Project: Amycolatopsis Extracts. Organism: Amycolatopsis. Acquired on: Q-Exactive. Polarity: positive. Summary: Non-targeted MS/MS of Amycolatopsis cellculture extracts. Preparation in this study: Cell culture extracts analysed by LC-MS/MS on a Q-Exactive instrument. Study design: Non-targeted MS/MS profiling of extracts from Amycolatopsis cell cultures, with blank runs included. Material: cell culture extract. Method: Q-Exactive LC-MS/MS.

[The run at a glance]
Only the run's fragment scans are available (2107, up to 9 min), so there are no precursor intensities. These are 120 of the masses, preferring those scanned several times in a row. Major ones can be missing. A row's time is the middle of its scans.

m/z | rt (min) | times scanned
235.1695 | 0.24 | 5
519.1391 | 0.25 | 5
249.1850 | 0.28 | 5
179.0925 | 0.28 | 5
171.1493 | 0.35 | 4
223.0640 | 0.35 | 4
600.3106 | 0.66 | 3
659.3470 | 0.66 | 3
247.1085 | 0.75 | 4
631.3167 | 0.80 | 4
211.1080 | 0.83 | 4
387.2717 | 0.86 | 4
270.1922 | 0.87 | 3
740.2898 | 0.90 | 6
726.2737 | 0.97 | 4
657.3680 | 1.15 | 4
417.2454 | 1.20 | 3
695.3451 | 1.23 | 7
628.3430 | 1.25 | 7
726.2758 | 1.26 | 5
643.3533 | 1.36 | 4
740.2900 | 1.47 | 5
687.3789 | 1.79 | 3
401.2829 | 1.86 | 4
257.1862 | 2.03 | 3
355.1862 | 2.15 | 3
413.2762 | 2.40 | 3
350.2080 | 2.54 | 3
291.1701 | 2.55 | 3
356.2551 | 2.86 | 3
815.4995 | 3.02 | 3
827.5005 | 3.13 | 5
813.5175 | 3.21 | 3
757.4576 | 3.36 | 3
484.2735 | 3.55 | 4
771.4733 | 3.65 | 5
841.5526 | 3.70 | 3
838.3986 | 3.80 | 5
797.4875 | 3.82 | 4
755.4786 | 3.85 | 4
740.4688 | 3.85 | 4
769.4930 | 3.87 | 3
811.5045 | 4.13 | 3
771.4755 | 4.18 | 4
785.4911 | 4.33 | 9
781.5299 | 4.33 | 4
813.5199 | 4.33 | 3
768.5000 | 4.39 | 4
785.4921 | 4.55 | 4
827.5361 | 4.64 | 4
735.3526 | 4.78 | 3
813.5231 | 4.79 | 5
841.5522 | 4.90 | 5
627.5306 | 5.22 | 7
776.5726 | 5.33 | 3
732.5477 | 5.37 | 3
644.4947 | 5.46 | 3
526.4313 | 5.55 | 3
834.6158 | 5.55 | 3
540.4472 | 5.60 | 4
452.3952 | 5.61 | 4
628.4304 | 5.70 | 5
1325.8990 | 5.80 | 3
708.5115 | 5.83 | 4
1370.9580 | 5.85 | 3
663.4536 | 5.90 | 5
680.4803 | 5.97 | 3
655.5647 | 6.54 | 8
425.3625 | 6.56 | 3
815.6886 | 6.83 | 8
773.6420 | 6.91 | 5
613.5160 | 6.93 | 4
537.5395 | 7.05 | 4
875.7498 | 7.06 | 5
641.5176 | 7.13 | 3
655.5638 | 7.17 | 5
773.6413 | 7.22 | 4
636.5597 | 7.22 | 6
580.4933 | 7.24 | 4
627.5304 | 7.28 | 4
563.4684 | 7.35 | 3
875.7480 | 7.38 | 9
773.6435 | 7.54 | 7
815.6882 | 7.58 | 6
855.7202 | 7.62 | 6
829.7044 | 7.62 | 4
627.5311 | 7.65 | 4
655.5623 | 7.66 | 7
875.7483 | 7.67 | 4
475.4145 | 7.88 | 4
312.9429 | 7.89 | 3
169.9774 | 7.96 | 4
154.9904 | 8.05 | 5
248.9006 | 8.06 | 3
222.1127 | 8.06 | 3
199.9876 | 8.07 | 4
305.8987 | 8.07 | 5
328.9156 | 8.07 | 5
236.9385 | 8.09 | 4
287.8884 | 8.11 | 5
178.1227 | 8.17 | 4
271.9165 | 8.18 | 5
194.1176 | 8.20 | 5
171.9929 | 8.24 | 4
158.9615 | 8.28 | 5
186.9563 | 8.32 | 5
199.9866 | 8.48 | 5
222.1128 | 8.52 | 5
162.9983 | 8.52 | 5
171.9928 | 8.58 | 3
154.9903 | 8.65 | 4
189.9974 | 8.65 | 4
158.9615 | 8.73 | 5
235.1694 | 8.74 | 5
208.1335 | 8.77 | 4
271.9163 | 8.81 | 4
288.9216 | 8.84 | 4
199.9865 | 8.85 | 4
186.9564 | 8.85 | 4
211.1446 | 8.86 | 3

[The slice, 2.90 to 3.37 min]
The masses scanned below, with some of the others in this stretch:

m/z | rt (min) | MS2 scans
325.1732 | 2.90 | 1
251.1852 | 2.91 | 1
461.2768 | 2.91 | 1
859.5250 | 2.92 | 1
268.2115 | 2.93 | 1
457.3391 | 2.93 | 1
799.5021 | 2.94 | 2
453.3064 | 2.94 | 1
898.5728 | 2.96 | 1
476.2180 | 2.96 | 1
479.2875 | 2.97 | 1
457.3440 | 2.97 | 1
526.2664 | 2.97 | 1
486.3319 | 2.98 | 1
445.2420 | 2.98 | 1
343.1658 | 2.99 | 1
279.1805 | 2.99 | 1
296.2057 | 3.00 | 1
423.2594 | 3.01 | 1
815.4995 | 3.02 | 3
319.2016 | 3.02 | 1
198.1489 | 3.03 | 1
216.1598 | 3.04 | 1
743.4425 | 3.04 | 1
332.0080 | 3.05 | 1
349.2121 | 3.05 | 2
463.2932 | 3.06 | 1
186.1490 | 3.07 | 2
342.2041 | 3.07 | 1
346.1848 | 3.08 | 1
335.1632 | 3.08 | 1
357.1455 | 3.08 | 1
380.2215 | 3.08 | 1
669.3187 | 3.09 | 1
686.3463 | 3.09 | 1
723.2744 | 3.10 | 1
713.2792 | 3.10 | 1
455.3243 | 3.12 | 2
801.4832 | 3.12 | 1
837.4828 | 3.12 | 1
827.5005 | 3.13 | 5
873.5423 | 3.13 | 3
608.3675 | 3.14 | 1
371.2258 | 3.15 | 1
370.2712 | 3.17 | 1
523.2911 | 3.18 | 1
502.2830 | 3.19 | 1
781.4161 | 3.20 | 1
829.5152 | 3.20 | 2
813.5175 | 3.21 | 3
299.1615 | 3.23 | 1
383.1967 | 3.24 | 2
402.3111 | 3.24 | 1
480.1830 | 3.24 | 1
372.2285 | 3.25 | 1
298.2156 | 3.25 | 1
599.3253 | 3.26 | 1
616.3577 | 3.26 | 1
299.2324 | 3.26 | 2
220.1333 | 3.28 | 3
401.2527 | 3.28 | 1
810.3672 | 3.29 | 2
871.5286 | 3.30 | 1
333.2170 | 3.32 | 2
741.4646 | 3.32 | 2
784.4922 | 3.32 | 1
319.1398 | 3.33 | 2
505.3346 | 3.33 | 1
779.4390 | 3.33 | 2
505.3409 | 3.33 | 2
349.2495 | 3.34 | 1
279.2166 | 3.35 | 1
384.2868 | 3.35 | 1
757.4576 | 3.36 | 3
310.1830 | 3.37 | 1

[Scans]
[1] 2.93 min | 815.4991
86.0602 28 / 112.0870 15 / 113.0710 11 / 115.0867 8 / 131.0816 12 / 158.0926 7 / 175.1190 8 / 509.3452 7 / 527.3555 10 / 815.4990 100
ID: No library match. No formula scored well. By mass alone: 131.0816 C5H11N2O2+, 115.0867 C5H11N2O+, 113.0710 C5H9N2O+, 86.0602 C4H8NO+.

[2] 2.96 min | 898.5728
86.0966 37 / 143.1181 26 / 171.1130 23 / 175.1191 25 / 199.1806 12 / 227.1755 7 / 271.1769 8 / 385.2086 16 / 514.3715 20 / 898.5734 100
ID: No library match. No formula scored well. By mass alone: 86.0966 C5H12N+.

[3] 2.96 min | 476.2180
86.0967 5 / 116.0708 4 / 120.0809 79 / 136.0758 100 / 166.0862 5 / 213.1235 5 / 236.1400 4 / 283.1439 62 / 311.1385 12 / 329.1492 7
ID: C27H30N3O5+; most likely C27H29N3O5 as [M+H]+. No structure assigned. Class: Polypeptides.
Structure candidates for C27H29N3O5 [M+H]+, most likely first:
0.49 Phe-Tyr-Phe, NC(Cc1ccccc1)C(=O)NC(Cc1ccc(O)cc1)C(=O)NC(Cc1ccccc1)C(=O)O
0.13 Tyr-Phe-Phe, NC(Cc1ccc(O)cc1)C(=O)NC(Cc1ccccc1)C(=O)NC(Cc1ccccc1)C(=O)O
0.11 Phe-Phe-Tyr, NC(Cc1ccccc1)C(=O)NC(Cc1ccccc1)C(=O)NC(Cc1ccc(O)cc1)C(=O)O
0.27 none of these

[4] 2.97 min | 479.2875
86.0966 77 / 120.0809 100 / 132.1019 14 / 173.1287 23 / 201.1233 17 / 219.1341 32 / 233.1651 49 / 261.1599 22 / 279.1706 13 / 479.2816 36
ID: Assigned product ions: 233.1651 C14H21N2O+, 120.0809 C8H10N+, 86.0966 C5H12N+. C24H39N4O6+; most likely C24H38N4O6 as [M+H]+. No structure assigned. Class: Polypeptides.

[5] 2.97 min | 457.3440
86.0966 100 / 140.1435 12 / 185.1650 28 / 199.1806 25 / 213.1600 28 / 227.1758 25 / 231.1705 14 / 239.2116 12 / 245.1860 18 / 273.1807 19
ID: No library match. Ranked ion formulas (unconfirmed): C28H45N2O3+, score 0.18. By mass alone: 140.1435 C9H18N+, 86.0966 C5H12N+.

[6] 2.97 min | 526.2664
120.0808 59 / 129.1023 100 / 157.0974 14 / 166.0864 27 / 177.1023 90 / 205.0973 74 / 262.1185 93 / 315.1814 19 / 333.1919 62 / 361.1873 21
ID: Peaks explained: 333.1919 C17H25N4O3+, 262.1185 C13H16N3O3+, 205.0973 C11H13N2O2+, 177.1023 C10H13N2O+, 129.1023 C6H13N2O+, 120.0808 C8H10N+. C27H36N5O6+; most likely C27H35N5O6 as [M+H]+. No structure assigned. Class: Polypeptides.
Structure candidates for C27H35N5O6 [M+H]+, most likely first:
0.18 CC(C)C(NC(=O)CNC(=O)C(Cc1ccccc1)NC(=O)CN)C(=O)NC(Cc1ccccc1)C(=O)O (in silico)
0.82 none of these

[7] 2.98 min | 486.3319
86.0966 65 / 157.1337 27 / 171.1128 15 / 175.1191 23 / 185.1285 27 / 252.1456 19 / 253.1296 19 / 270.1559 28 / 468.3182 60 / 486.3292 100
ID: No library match. No formula scored well. By mass alone: 86.0966 C5H12N+.

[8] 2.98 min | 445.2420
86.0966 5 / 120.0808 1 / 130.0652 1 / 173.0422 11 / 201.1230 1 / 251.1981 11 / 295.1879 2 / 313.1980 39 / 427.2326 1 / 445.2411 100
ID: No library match. Ranked ion formulas (unconfirmed): C21H34N4NaO5+, score 0.08. By mass alone: 86.0966 C5H12N+.

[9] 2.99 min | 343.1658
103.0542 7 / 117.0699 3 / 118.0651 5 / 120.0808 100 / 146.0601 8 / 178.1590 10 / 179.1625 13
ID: Assigned ions: 146.0601 C9H8NO+, 120.0808 C8H10N+, 103.0542 C8H7+. C19H23N2O4+; most likely C19H22N2O4 as [M+H]+. No structure assigned.

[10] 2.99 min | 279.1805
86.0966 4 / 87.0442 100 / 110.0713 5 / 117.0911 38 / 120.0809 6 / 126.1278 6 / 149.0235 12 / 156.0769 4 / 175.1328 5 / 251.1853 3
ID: Composition C13H27O6+; not identified further. This ion alone may not settle the call.

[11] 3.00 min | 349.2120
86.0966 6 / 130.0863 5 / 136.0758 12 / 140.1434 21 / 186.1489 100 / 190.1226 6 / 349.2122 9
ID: Assigned product ions: 186.1489 C10H20NO2+, 140.1434 C9H18N+. Best ion formula, uncertain: C19H29N2O4+.

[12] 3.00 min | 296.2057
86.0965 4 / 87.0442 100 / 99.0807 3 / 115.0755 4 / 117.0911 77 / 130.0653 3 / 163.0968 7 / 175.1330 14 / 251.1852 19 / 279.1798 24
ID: Fragments: 279.1798 C13H27O6+, 251.1852 C12H27O5+, 175.1330 C9H19O3+, 163.0968 C7H15O4+, 117.0911 C6H13O2+, 87.0442 C4H7O2+. C13H30NO6+; most likely C13H26O6 as [M+NH4]+. No structure assigned.

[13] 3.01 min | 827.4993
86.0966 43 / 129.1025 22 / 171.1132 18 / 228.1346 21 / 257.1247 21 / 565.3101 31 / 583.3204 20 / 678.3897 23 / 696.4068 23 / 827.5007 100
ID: Assigned product ions: 129.1025 C6H13N2O+, 86.0966 C5H12N+. C37H67N10O11+; most likely C37H66N10O11 as [M+H]+. No structure assigned.

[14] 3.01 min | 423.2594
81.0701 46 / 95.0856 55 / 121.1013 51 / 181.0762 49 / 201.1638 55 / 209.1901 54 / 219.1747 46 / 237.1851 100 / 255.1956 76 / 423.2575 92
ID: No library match. No formula scored well. By mass alone: 121.1013 C9H13+, 95.0856 C7H11+, 81.0701 C6H9+.

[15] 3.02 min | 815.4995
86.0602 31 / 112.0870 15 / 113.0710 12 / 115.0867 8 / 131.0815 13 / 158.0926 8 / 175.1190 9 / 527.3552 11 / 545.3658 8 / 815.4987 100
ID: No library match. No formula scored well. By mass alone: 131.0815 C5H11N2O2+, 115.0867 C5H11N2O+, 113.0710 C5H9N2O+, 86.0602 C4H8NO+.

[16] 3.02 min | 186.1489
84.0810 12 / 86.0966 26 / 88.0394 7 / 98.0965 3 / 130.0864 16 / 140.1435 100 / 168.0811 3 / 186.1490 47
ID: Composition C10H20NO2+; not identified further. Class: Carboxylic acids and derivatives.

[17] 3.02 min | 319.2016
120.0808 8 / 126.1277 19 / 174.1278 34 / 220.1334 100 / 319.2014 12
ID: Peaks explained: 220.1334 C13H18NO2+, 174.1278 C12H16N+, 126.1277 C8H16N+, 120.0808 C8H10N+. Best ion formula, uncertain: C18H27N2O3+.

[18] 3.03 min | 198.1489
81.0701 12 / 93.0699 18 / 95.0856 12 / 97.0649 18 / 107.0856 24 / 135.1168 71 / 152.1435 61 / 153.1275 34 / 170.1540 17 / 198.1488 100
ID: Assigned product ions: 152.1435 C10H18N+, 135.1168 C10H15+. Composition C11H20NO2+; not identified further.

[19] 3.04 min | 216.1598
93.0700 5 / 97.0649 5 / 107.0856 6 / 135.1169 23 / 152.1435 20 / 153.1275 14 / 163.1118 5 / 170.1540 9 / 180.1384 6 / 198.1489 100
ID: Fragments: 198.1489 C11H20NO2+, 153.1275 C10H17O+, 152.1435 C10H18N+, 135.1169 C10H15+. C11H22NO3+; most likely C11H21NO3 as [M+H]+. No structure assigned.
Structure candidates for C11H21NO3 [M+H]+, most likely first:
0.19 11-amino-11-oxoundecanoic acid, NC(=O)CCCCCCCCCC(=O)O (in silico)
0.03 11-amino-2-oxoundecanoic acid, NCCCCCCCCCC(=O)C(=O)O
0.78 none of these

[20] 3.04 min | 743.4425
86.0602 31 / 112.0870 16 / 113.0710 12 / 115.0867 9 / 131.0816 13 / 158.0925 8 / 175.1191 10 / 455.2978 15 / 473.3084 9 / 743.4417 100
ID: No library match. No formula scored well. By mass alone: 131.0816 C5H11N2O2+, 115.0867 C5H11N2O+, 113.0710 C5H9N2O+, 86.0602 C4H8NO+.

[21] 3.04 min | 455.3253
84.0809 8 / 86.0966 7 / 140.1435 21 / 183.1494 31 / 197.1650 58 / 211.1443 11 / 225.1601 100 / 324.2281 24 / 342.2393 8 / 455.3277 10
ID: Assigned ions: 324.2281 C17H30N3O3+, 225.1601 C12H21N2O2+, 197.1650 C11H21N2O+, 183.1494 C10H19N2O+. C23H43N4O5+; most likely C23H42N4O5 as [M+H]+. No structure assigned.

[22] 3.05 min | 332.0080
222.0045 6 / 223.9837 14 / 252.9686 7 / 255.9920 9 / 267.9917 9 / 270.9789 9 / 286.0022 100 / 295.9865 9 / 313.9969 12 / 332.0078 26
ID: Best ion formula, uncertain: C12H14NO4S3+. A better scan would help confirm this.

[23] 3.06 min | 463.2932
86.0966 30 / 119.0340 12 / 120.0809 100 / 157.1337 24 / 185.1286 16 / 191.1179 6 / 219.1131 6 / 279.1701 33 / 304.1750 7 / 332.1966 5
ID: Assigned ions: 279.1701 C15H23N2O3+, 120.0809 C8H10N+, 86.0966 C5H12N+. C24H39N4O5+; most likely C24H38N4O5 as [M+H]+. No structure assigned. Class: Polypeptides.

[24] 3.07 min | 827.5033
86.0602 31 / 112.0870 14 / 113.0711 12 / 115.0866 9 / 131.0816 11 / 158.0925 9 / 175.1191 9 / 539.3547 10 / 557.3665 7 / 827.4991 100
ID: C37H67N10O11+; most likely C37H66N10O11 as [M+H]+. No structure assigned. A better scan would help confirm this.

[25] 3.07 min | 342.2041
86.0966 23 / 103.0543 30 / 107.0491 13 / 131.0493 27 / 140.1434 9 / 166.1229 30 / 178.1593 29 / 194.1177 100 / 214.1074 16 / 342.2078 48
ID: Best ion formula, uncertain: C16H28N3O5+. A better scan would help confirm this.

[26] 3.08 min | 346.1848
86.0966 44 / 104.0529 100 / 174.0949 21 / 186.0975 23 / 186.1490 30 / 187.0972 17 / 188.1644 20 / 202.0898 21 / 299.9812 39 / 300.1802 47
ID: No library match. No formula scored well. Losses from the precursor: CH2O2 to 300.1802. By mass alone: 86.0966 C5H12N+.

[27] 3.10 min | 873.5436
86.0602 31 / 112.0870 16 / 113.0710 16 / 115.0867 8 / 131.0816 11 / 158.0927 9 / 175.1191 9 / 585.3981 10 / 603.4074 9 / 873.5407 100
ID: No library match. No formula scored well. By mass alone: 131.0816 C5H11N2O2+, 115.0867 C5H11N2O+, 113.0710 C5H9N2O+, 86.0602 C4H8NO+.

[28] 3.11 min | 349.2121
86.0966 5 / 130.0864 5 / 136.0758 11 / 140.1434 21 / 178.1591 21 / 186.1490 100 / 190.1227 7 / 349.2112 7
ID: Peaks explained: 190.1227 C12H16NO+, 186.1490 C10H20NO2+, 178.1591 C12H20N+, 140.1434 C9H18N+, 136.0758 C8H10NO+, 86.0966 C5H12N+. Best ion formula, uncertain: C19H29N2O4+.

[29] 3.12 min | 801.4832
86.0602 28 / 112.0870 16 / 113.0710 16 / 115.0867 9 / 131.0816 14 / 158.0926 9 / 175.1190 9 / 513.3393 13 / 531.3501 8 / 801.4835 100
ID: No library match. No formula scored well. By mass alone: 131.0816 C5H11N2O2+, 115.0867 C5H11N2O+, 113.0710 C5H9N2O+, 86.0602 C4H8NO+.

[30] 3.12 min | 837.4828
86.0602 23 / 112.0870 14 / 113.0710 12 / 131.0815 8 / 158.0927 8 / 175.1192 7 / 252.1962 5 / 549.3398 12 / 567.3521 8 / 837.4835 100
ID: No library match. No formula scored well. By mass alone: 131.0815 C5H11N2O2+, 113.0710 C5H9N2O+, 86.0602 C4H8NO+.

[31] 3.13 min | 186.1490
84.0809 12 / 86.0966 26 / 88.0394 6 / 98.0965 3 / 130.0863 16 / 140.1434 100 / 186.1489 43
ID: Peaks explained: 140.1434 C9H18N+, 130.0863 C6H12NO2+, 86.0966 C5H12N+, 84.0809 C5H10N+. Composition C10H20NO2+; not identified further. Class: Carboxylic acids and derivatives.

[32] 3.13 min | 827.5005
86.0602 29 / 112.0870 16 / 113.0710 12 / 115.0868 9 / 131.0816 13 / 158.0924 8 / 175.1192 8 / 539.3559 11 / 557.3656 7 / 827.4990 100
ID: C37H67N10O11+; most likely C37H66N10O11 as [M+H]+. No structure assigned. A better scan would help confirm this.

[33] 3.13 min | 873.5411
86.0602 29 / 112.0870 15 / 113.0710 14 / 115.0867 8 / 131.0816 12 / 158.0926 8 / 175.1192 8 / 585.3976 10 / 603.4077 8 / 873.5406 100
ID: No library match. No formula scored well. By mass alone: 131.0816 C5H11N2O2+, 115.0867 C5H11N2O+, 113.0710 C5H9N2O+, 86.0602 C4H8NO+.

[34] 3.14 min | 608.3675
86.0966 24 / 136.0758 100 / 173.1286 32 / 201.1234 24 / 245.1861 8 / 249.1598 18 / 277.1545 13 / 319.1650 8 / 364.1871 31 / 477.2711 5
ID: Assigned product ions: 364.1871 C18H26N3O5+, 201.1234 C9H17N2O3+, 173.1286 C8H17N2O2+, 136.0758 C8H10NO+. C30H50N5O8+; most likely C30H49N5O8 as [M+H]+. No structure assigned.

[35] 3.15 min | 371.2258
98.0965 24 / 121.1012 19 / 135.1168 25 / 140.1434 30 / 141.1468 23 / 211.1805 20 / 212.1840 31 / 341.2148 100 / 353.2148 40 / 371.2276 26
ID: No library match. No formula scored well. Losses from the precursor: H2O to 353.2148, CH2O to 341.2148. By mass alone: 140.1434 C9H18N+, 135.1168 C10H15+, 121.1012 C9H13+, 98.0965 C6H12N+.

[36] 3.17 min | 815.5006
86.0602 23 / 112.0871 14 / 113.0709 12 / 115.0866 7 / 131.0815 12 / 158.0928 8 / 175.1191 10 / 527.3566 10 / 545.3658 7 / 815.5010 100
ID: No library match. No formula scored well. By mass alone: 131.0815 C5H11N2O2+, 115.0866 C5H11N2O+, 113.0709 C5H9N2O+, 86.0602 C4H8NO+.

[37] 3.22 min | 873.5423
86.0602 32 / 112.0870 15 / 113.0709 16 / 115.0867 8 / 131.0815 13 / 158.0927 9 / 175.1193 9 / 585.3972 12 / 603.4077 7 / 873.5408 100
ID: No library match. No formula scored well. By mass alone: 131.0815 C5H11N2O2+, 115.0867 C5H11N2O+, 113.0709 C5H9N2O+, 86.0602 C4H8NO+.

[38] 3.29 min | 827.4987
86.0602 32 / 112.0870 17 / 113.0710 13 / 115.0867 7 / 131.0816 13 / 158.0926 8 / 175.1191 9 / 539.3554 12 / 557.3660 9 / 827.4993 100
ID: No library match. No formula scored well. By mass alone: 131.0816 C5H11N2O2+, 115.0867 C5H11N2O+, 113.0710 C5H9N2O+, 86.0602 C4H8NO+.

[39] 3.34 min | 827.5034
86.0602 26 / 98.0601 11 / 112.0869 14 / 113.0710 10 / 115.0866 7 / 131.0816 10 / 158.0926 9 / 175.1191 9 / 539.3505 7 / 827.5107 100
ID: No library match. No formula scored well. By mass alone: 131.0816 C5H11N2O2+, 115.0866 C5H11N2O+, 113.0710 C5H9N2O+, 86.0602 C4H8NO+.

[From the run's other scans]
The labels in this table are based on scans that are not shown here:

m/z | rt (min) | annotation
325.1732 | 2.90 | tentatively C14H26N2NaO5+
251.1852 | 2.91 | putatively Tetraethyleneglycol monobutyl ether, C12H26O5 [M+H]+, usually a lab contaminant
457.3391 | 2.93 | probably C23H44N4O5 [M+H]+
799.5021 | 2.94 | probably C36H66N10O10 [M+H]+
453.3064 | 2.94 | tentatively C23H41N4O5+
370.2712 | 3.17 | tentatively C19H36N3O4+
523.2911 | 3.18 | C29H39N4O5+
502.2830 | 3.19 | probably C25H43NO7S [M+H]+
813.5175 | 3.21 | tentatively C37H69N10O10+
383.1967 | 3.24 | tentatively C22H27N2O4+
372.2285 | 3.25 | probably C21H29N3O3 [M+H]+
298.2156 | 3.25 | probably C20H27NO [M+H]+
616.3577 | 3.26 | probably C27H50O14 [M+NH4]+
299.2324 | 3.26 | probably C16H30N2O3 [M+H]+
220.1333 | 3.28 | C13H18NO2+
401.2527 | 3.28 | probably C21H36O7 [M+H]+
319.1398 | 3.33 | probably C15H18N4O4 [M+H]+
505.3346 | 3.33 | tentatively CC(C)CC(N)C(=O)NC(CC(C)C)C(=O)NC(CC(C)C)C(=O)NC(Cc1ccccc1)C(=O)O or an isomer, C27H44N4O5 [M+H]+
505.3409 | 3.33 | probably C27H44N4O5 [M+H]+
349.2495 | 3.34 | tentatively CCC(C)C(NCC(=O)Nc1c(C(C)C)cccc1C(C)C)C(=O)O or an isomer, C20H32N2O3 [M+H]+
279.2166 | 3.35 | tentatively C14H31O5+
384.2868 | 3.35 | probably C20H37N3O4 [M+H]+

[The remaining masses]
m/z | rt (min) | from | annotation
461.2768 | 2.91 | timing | probably [M+H-H2O]+ of the molecule that gives 479.2875 (C24H38N4O6)
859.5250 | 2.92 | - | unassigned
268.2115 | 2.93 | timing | probably [M+NH4]+ of the molecule that gives 251.1852 (putatively Tetraethyleneglycol monobutyl ether), usually a lab contaminant
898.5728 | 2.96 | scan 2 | unassigned
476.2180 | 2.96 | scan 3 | probably C27H29N3O5 [M+H]+
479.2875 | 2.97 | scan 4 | probably C24H38N4O6 [M+H]+
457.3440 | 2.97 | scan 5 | unassigned
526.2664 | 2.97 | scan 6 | probably C27H35N5O6 [M+H]+
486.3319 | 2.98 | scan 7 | unassigned
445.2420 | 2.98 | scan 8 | unassigned
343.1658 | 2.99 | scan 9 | probably C19H22N2O4 [M+H]+
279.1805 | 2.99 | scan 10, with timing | probably [M+H]+ of the molecule that gives 296.2057 (C13H26O6)
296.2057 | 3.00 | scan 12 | probably C13H26O6 [M+NH4]+
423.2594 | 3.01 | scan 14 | unassigned
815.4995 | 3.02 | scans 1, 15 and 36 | unassigned
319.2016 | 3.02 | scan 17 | tentatively C18H27N2O3+
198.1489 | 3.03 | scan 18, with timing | probably [M+H-H2O]+ of the molecule that gives 216.1598 (C11H21NO3)
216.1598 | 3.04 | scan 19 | probably C11H21NO3 [M+H]+
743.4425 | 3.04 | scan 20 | unassigned
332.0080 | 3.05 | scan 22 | tentatively C12H14NO4S3+
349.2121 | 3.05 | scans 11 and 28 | tentatively C19H29N2O4+
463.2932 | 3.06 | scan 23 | probably C24H38N4O5 [M+H]+
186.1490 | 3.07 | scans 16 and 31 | C10H20NO2+
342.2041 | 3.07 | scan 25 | tentatively C16H28N3O5+
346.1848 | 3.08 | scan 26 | unassigned
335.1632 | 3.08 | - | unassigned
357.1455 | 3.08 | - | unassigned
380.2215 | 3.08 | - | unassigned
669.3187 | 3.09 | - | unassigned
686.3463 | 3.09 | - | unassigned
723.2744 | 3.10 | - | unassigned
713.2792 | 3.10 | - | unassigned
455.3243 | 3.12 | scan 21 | probably C23H42N4O5 [M+H]+
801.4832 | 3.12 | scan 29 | unassigned
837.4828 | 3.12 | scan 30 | unassigned
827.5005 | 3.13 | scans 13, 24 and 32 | probably C37H66N10O11 [M+H]+
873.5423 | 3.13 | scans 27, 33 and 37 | unassigned
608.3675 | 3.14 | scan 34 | probably C30H49N5O8 [M+H]+
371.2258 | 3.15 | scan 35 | unassigned
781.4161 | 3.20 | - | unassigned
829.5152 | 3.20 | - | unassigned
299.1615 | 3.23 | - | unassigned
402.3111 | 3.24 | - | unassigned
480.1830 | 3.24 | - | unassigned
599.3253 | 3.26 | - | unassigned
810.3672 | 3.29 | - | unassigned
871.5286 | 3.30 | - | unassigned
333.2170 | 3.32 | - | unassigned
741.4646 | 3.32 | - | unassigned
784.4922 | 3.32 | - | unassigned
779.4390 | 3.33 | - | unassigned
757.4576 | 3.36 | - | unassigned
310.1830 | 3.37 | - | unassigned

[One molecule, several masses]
- At 2.91 min, 2 masses probably come from one molecule, putatively Tetraethyleneglycol monobutyl ether (C12H26O5), usually a lab contaminant: 251.1852 [M+H]+ and 268.2115 [M+NH4]+.
- At 2.97 min, 2 masses probably come from one molecule, C24H38N4O6: 479.2875 [M+H]+ and 461.2768 [M+H-H2O]+.
- At 3.00 min, 2 masses probably come from one molecule, C13H26O6: 296.2057 [M+NH4]+ and 279.1805 [M+H]+.
- At 3.04 min, 2 masses probably come from one molecule, C11H21NO3: 216.1598 [M+H]+ and 198.1489 [M+H-H2O]+.